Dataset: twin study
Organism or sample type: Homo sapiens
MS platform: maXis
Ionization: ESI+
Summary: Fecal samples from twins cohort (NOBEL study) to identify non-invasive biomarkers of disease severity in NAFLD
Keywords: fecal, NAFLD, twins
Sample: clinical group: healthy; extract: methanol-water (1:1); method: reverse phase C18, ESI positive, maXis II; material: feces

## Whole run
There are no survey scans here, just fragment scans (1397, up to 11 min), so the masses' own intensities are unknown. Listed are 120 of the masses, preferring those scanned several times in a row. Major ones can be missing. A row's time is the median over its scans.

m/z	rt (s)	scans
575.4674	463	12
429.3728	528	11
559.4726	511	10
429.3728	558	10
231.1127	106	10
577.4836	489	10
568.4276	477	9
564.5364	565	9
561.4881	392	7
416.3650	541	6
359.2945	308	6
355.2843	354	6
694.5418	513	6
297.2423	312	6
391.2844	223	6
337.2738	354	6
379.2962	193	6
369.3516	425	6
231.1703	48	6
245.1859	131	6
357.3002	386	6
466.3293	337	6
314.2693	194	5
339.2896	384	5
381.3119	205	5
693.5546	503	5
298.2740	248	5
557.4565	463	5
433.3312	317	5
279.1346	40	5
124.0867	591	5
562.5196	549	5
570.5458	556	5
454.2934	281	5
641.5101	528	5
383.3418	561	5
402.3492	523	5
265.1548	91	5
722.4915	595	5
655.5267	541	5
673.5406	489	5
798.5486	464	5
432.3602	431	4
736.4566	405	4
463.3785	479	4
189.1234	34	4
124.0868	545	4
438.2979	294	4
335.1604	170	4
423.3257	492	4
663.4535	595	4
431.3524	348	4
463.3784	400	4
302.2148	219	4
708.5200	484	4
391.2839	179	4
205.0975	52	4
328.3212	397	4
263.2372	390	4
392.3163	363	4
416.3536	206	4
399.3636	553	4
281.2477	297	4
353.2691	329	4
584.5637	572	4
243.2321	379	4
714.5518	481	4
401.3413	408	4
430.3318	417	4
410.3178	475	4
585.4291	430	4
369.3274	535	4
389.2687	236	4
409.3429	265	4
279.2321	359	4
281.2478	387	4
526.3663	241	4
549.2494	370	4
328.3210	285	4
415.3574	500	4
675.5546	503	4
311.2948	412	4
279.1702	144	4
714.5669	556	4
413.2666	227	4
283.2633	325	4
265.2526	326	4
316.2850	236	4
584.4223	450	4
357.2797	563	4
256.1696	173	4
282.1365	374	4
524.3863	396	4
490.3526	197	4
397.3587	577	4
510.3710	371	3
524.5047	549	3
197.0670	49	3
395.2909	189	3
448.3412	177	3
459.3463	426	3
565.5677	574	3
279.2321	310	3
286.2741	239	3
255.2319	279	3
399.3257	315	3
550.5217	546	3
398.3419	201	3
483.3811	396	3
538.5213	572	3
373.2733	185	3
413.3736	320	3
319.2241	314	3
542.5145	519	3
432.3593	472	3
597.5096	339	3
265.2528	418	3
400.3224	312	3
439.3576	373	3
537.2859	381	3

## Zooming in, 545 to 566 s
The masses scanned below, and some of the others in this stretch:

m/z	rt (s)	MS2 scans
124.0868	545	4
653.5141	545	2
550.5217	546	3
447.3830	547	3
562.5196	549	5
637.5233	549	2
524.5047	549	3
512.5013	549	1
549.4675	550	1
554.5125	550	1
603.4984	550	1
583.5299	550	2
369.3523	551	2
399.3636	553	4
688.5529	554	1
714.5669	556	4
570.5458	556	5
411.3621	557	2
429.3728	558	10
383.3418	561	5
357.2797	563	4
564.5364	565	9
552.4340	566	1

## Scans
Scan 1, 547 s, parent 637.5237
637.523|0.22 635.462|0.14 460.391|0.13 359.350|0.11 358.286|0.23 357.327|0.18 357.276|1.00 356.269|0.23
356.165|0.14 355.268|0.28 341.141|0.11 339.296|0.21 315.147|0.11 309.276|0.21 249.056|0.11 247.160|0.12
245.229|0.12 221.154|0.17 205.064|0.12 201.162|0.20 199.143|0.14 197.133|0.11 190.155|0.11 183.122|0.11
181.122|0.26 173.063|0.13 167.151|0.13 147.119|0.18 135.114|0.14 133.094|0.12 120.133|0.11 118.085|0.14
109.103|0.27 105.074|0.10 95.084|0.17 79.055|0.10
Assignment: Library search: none. Formula: undetermined. Low-mass fragments fit 79.055 C6H7+.

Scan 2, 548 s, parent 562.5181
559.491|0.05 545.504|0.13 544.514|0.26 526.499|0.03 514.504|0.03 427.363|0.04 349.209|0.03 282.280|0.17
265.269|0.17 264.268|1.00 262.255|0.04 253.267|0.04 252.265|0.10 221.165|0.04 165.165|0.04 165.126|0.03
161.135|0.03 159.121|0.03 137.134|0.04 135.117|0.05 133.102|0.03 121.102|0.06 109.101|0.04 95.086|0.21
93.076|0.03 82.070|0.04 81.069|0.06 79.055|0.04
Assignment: Lipid: Cer 18:1;O2/18:2 (C36H67NO3, [M+H]+). Double-bond positions are not determined.
Assigned peaks: 282.280 = C18H36NO+; 264.268 = C18H34N+; 135.117 = C10H15+; 121.102 = C9H13+; 95.086 = C7H11+; 81.069 = C6H9+

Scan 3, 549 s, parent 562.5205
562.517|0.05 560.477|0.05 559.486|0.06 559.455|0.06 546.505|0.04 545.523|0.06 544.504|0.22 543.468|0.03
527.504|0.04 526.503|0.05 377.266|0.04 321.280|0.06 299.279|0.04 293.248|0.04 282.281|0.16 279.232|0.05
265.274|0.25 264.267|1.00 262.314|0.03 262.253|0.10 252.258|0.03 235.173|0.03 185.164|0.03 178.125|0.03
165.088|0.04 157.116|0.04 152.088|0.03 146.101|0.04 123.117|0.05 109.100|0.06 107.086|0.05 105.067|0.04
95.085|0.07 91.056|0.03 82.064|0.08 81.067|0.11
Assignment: Fragments are those of a ceramide. Mass fits Cer 18:1;O2/18:2, C36H67NO3, as [M+H]+.
Assigned peaks: 562.517 = C36H68NO3+ (precursor); 321.280 = C21H37O2+; 279.232 = C18H31O2+; 262.253 = C18H32N+; 123.117 = C9H15+; 107.086 = C8H11+; 82.064 = C5H8N+

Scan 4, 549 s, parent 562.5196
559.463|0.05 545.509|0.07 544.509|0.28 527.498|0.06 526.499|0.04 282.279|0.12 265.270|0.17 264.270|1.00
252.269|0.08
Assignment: Fragments are those of a ceramide. Mass fits Cer 18:1;O2/18:2, C36H67NO3, as [M+H]+.
Assigned peaks: 544.509 = C36H66NO2+ (H2O lost); 282.279 = C18H36NO+; 264.270 = C18H34N+; 252.269 = C17H34N+

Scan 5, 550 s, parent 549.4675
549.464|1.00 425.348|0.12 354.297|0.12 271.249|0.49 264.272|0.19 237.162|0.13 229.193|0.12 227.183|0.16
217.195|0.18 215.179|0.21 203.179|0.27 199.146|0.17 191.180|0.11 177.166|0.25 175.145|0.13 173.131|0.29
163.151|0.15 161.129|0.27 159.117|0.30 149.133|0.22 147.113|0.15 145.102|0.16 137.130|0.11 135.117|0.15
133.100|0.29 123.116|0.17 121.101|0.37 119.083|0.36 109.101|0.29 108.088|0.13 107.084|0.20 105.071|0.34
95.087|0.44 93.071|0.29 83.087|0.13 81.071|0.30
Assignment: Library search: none. Formula: undetermined. Low-mass fragments fit 159.117 C12H15+, 147.113 C6H15N2O2+, 145.102 C11H13+, 135.117 C10H15+, 121.101 C9H13+, 109.101 C8H13+.

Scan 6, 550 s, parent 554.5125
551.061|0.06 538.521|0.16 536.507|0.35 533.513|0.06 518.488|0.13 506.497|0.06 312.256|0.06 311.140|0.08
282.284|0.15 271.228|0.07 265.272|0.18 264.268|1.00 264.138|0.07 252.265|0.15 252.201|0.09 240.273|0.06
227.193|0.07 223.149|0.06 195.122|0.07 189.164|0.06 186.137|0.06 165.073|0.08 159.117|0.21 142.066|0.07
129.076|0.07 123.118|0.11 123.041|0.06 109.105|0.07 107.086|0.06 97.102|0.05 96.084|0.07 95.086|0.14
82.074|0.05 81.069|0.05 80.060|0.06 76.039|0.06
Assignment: A weak lead: Cer 34:1;O3, C34H67NO4, [M+H]+.
Assigned peaks: 271.228 = C16H31O3+; 264.268 = C18H34N+; 189.164 = C14H21+; 159.117 = C12H15+; 123.118 = C9H15+; 107.086 = C8H11+; 95.086 = C7H11+; 81.069 = C6H9+; 76.039 = C2H6NO2+

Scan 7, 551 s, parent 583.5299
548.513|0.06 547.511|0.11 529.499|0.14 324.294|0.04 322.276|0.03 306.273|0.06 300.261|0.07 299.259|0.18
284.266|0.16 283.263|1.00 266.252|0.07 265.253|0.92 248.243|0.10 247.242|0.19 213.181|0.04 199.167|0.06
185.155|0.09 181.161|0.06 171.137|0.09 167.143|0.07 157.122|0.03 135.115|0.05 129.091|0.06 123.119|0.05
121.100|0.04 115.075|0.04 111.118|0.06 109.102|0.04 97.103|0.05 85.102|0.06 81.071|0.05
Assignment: Likely formula C36H70O5 ([M+H]+, ion C36H71O5+). Likely class: Fatty Acyls.
Ranked candidates for C36H70O5 [M+H]+: 12-(12-hydroxyoctadecanoyloxy)octadecanoic acid, CCCCCCC(O)CCCCCCCCCCC(=O)OC(CCCCCC)CCCCCCCCCCC(=O)O, p=13%; 12-(7-hydroxyoctadecanoyloxy)octadecanoic acid, CCCCCCCCCCCC(O)CCCCCC(=O)OC(CCCCCC)CCCCCCCCCCC(=O)O, p=6%; not listed, p=81%
Assigned peaks: 547.511 = C36H67O3+ (2 H2O lost); 529.499 = C36H65O2+ (3 H2O lost); 299.259 = C18H35O3+; 283.263 = C18H35O2+; 265.253 = C18H33O+; 247.242 = C18H31+; 167.143 = C11H19O+; 129.091 = C7H13O2+; 111.118 = C8H15+; 109.102 = C8H13+; 85.102 = C6H13+

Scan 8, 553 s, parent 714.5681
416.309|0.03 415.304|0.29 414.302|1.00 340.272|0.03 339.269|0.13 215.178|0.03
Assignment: Likely formula C44H75NO6 ([M+H]+, ion C44H76NO6+). Likely class: Steroids and steroid derivatives.
Ranked candidates for C44H75NO6 [M+H]+: CCCCCCCCC=CCCCCCCCC(=O)OC1CCC2(C)C(CCC3C2CC(O)C2(C)C(C(C)CCC(=O)NCC(=O)O)CCC32)C1 (in silico), p=10%; CCCCCCCCC=CCCCCCCCC(=O)OC1CC2C(CCC3CC(O)CCC32C)C2CCC(C(C)CCC(=O)NCC(=O)O)C12C (in silico), p=3%; not listed, p=87%
Assigned peaks: 414.302 = C26H40NO3+; 339.269 = C24H35O+

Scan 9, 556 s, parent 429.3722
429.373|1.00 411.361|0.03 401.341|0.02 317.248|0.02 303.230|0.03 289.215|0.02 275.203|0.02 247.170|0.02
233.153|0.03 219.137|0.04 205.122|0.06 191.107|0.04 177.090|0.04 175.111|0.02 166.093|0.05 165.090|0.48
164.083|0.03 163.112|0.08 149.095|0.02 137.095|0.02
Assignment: The ion is C29H49O2+. Likely class: Prenol lipids.
Assigned peaks: 429.373 = C29H49O2+ (precursor); 411.361 = C29H47O+ (H2O lost); 317.248 = C21H33O2+; 247.170 = C16H23O2+; 233.153 = C15H21O2+; 219.137 = C14H19O2+; 205.122 = C13H17O2+; 191.107 = C12H15O2+; 177.090 = C11H13O2+; 175.111 = C12H15O+; 165.090 = C10H13O2+; 163.112 = C11H15O+; 149.095 = C10H13O+

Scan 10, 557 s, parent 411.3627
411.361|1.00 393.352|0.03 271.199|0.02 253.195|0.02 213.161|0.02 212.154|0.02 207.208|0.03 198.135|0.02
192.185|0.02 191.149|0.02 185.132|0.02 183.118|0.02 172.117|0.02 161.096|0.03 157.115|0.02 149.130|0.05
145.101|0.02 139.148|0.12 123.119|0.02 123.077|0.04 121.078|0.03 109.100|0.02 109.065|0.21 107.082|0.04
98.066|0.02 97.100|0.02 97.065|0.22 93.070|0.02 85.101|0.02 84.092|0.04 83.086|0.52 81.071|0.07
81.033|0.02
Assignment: Likely formula C29H46O ([M+H]+, ion C29H47O+). Likely class: Steroids and steroid derivatives.
Ranked candidates for C29H46O [M+H]+: Stigmasta-4,22-dien-3-one, CCC(C=CC(C)C1CCC2C3CCC4=CC(=O)CCC4(C)C3CCC12C)C(C)C, p=49%; C=C(C)C(C)(C)CCC(C)C1CCC2C3CCC4=CC(=O)CCC4(C)C3CCC12C, p=4%; CCC(=CCC(C)C)C(C)C1CCC2C3CCC4=CC(=O)CCC4(C)C3CCC12C, p=4%; not listed, p=43%
Assigned peaks: 411.361 = C29H47O+ (precursor); 393.352 = C29H45+ (H2O lost); 185.132 = C14H17+; 161.096 = C11H13O+; 139.148 = C10H19+; 109.065 = C7H9O+; 97.065 = C6H9O+; 83.086 = C6H11+

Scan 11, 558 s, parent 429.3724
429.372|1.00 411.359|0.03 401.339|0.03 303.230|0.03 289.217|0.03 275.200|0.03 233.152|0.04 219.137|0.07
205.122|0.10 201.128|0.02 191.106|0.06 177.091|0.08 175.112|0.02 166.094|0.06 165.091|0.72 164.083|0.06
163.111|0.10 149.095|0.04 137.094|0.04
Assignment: The ion is C29H49O2+. Likely class: Prenol lipids.
Assigned peaks: 429.372 = C29H49O2+ (precursor); 205.122 = C13H17O2+; 191.106 = C12H15O2+; 177.091 = C11H13O2+; 165.091 = C10H13O2+; 163.111 = C11H15O+; 149.095 = C10H13O+

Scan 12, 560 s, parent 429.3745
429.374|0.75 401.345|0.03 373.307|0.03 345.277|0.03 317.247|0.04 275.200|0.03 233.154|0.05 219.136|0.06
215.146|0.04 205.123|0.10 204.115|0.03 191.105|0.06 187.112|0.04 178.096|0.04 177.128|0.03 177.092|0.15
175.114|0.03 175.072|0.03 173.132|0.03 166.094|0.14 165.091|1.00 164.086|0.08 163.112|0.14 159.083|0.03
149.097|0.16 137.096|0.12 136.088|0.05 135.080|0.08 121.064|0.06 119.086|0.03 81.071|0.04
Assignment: The ion is C29H49O2+. Likely class: Prenol lipids.
Ranked candidates: Cc1c(C)c2c(c(C)c1O)C=CC(C)(CCCC(C)CCCC(C)CCCC(C)C)O2 as [M+H]+, p=12%; Tocopherylquinone, CC1=C(C)C(=O)C(CCC(C)(O)CCCC(C)CCCC(C)CCCC(C)C)=C(C)C1=O as [M+H-H2O]+, p=9%; Cc1c(C)c2c(c(C)c1O)CCC(C)(CCCC(C)CCCC(C)CCCC(C)(C)O)O2 as [M+H-H2O]+, p=4%; 13-hydroxy-alpha-tocopherol, Cc1c(C)c2c(c(C)c1O)CCC(C)(CCCC(C)CCCC(C)CCCC(C)CO)O2 as [M+H-H2O]+, p=3%; not listed, p=72%
Assigned peaks: 429.374 = C29H49O2+ (precursor); 233.154 = C15H21O2+; 187.112 = C13H15O+; 165.091 = C10H13O2+; 163.112 = C11H15O+; 137.096 = C9H13O+; 135.080 = C9H11O+; 121.064 = C8H9O+

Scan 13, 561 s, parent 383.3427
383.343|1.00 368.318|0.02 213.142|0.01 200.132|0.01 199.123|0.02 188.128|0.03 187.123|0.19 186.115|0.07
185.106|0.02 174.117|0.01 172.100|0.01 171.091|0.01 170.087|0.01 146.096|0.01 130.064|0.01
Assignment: Ion formula probably C26H43N2+.
Assigned peaks: 383.343 = C26H43N2+ (precursor); 199.123 = C13H15N2+; 187.123 = C12H15N2+; 186.115 = C12H14N2+•; 171.091 = C11H11N2+

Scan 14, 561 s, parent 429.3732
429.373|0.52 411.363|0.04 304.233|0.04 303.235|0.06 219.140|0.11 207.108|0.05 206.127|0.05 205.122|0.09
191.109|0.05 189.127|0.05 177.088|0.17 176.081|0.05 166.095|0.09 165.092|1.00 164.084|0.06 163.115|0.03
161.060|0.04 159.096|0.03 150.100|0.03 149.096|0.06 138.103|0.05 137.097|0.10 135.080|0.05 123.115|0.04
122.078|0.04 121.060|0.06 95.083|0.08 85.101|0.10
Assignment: The ion is C29H49O2+.
Assigned peaks: 429.373 = C29H49O2+ (precursor); 205.122 = C13H17O2+; 189.127 = C13H17O+; 165.092 = C10H13O2+; 149.096 = C10H13O+; 135.080 = C9H11O+; 85.101 = C6H13+

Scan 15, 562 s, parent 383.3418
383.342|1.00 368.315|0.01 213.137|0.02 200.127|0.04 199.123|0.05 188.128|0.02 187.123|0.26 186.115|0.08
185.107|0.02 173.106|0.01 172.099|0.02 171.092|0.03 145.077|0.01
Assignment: Ion formula probably C26H43N2+.
Assigned peaks: 383.342 = C26H43N2+ (precursor); 199.123 = C13H15N2+; 187.123 = C12H15N2+; 186.115 = C12H14N2+•; 185.107 = C12H13N2+; 171.092 = C11H11N2+

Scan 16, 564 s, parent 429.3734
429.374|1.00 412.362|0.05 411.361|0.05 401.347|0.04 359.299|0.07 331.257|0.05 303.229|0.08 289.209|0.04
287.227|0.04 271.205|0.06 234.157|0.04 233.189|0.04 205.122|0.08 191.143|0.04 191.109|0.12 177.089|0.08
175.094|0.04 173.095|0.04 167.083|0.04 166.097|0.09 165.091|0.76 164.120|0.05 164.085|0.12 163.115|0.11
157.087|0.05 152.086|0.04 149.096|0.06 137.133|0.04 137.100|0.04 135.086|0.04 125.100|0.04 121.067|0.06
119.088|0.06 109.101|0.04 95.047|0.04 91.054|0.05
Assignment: The ion is C29H49O2+.
Assigned peaks: 429.374 = C29H49O2+ (precursor); 411.361 = C29H47O+ (H2O lost); 271.205 = C19H27O+; 233.189 = C16H25O+; 205.122 = C13H17O2+; 191.143 = C13H19O+; 165.091 = C10H13O2+; 149.096 = C10H13O+; 137.133 = C10H17+; 109.101 = C8H13+; 91.054 = C7H7+

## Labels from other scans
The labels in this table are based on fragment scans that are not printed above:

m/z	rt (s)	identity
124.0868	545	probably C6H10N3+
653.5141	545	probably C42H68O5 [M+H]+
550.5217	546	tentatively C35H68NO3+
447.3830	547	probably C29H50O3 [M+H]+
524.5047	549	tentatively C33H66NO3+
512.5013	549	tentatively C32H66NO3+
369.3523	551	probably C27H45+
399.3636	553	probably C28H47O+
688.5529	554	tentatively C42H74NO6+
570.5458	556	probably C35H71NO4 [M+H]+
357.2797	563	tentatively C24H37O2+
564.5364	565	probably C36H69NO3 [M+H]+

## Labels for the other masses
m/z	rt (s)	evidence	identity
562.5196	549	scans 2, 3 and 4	Cer 18:1;O2/18:2, C36H67NO3 [M+H]+
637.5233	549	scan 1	unknown
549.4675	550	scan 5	unknown
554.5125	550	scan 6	tentatively Cer 34:1;O3, C34H67NO4 [M+H]+
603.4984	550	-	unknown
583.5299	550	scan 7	probably C36H70O5 [M+H]+
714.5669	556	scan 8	probably C44H75NO6 [M+H]+
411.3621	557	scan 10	probably C29H46O [M+H]+
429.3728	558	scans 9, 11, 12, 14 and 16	C29H49O2+
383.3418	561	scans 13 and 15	tentatively C26H43N2+
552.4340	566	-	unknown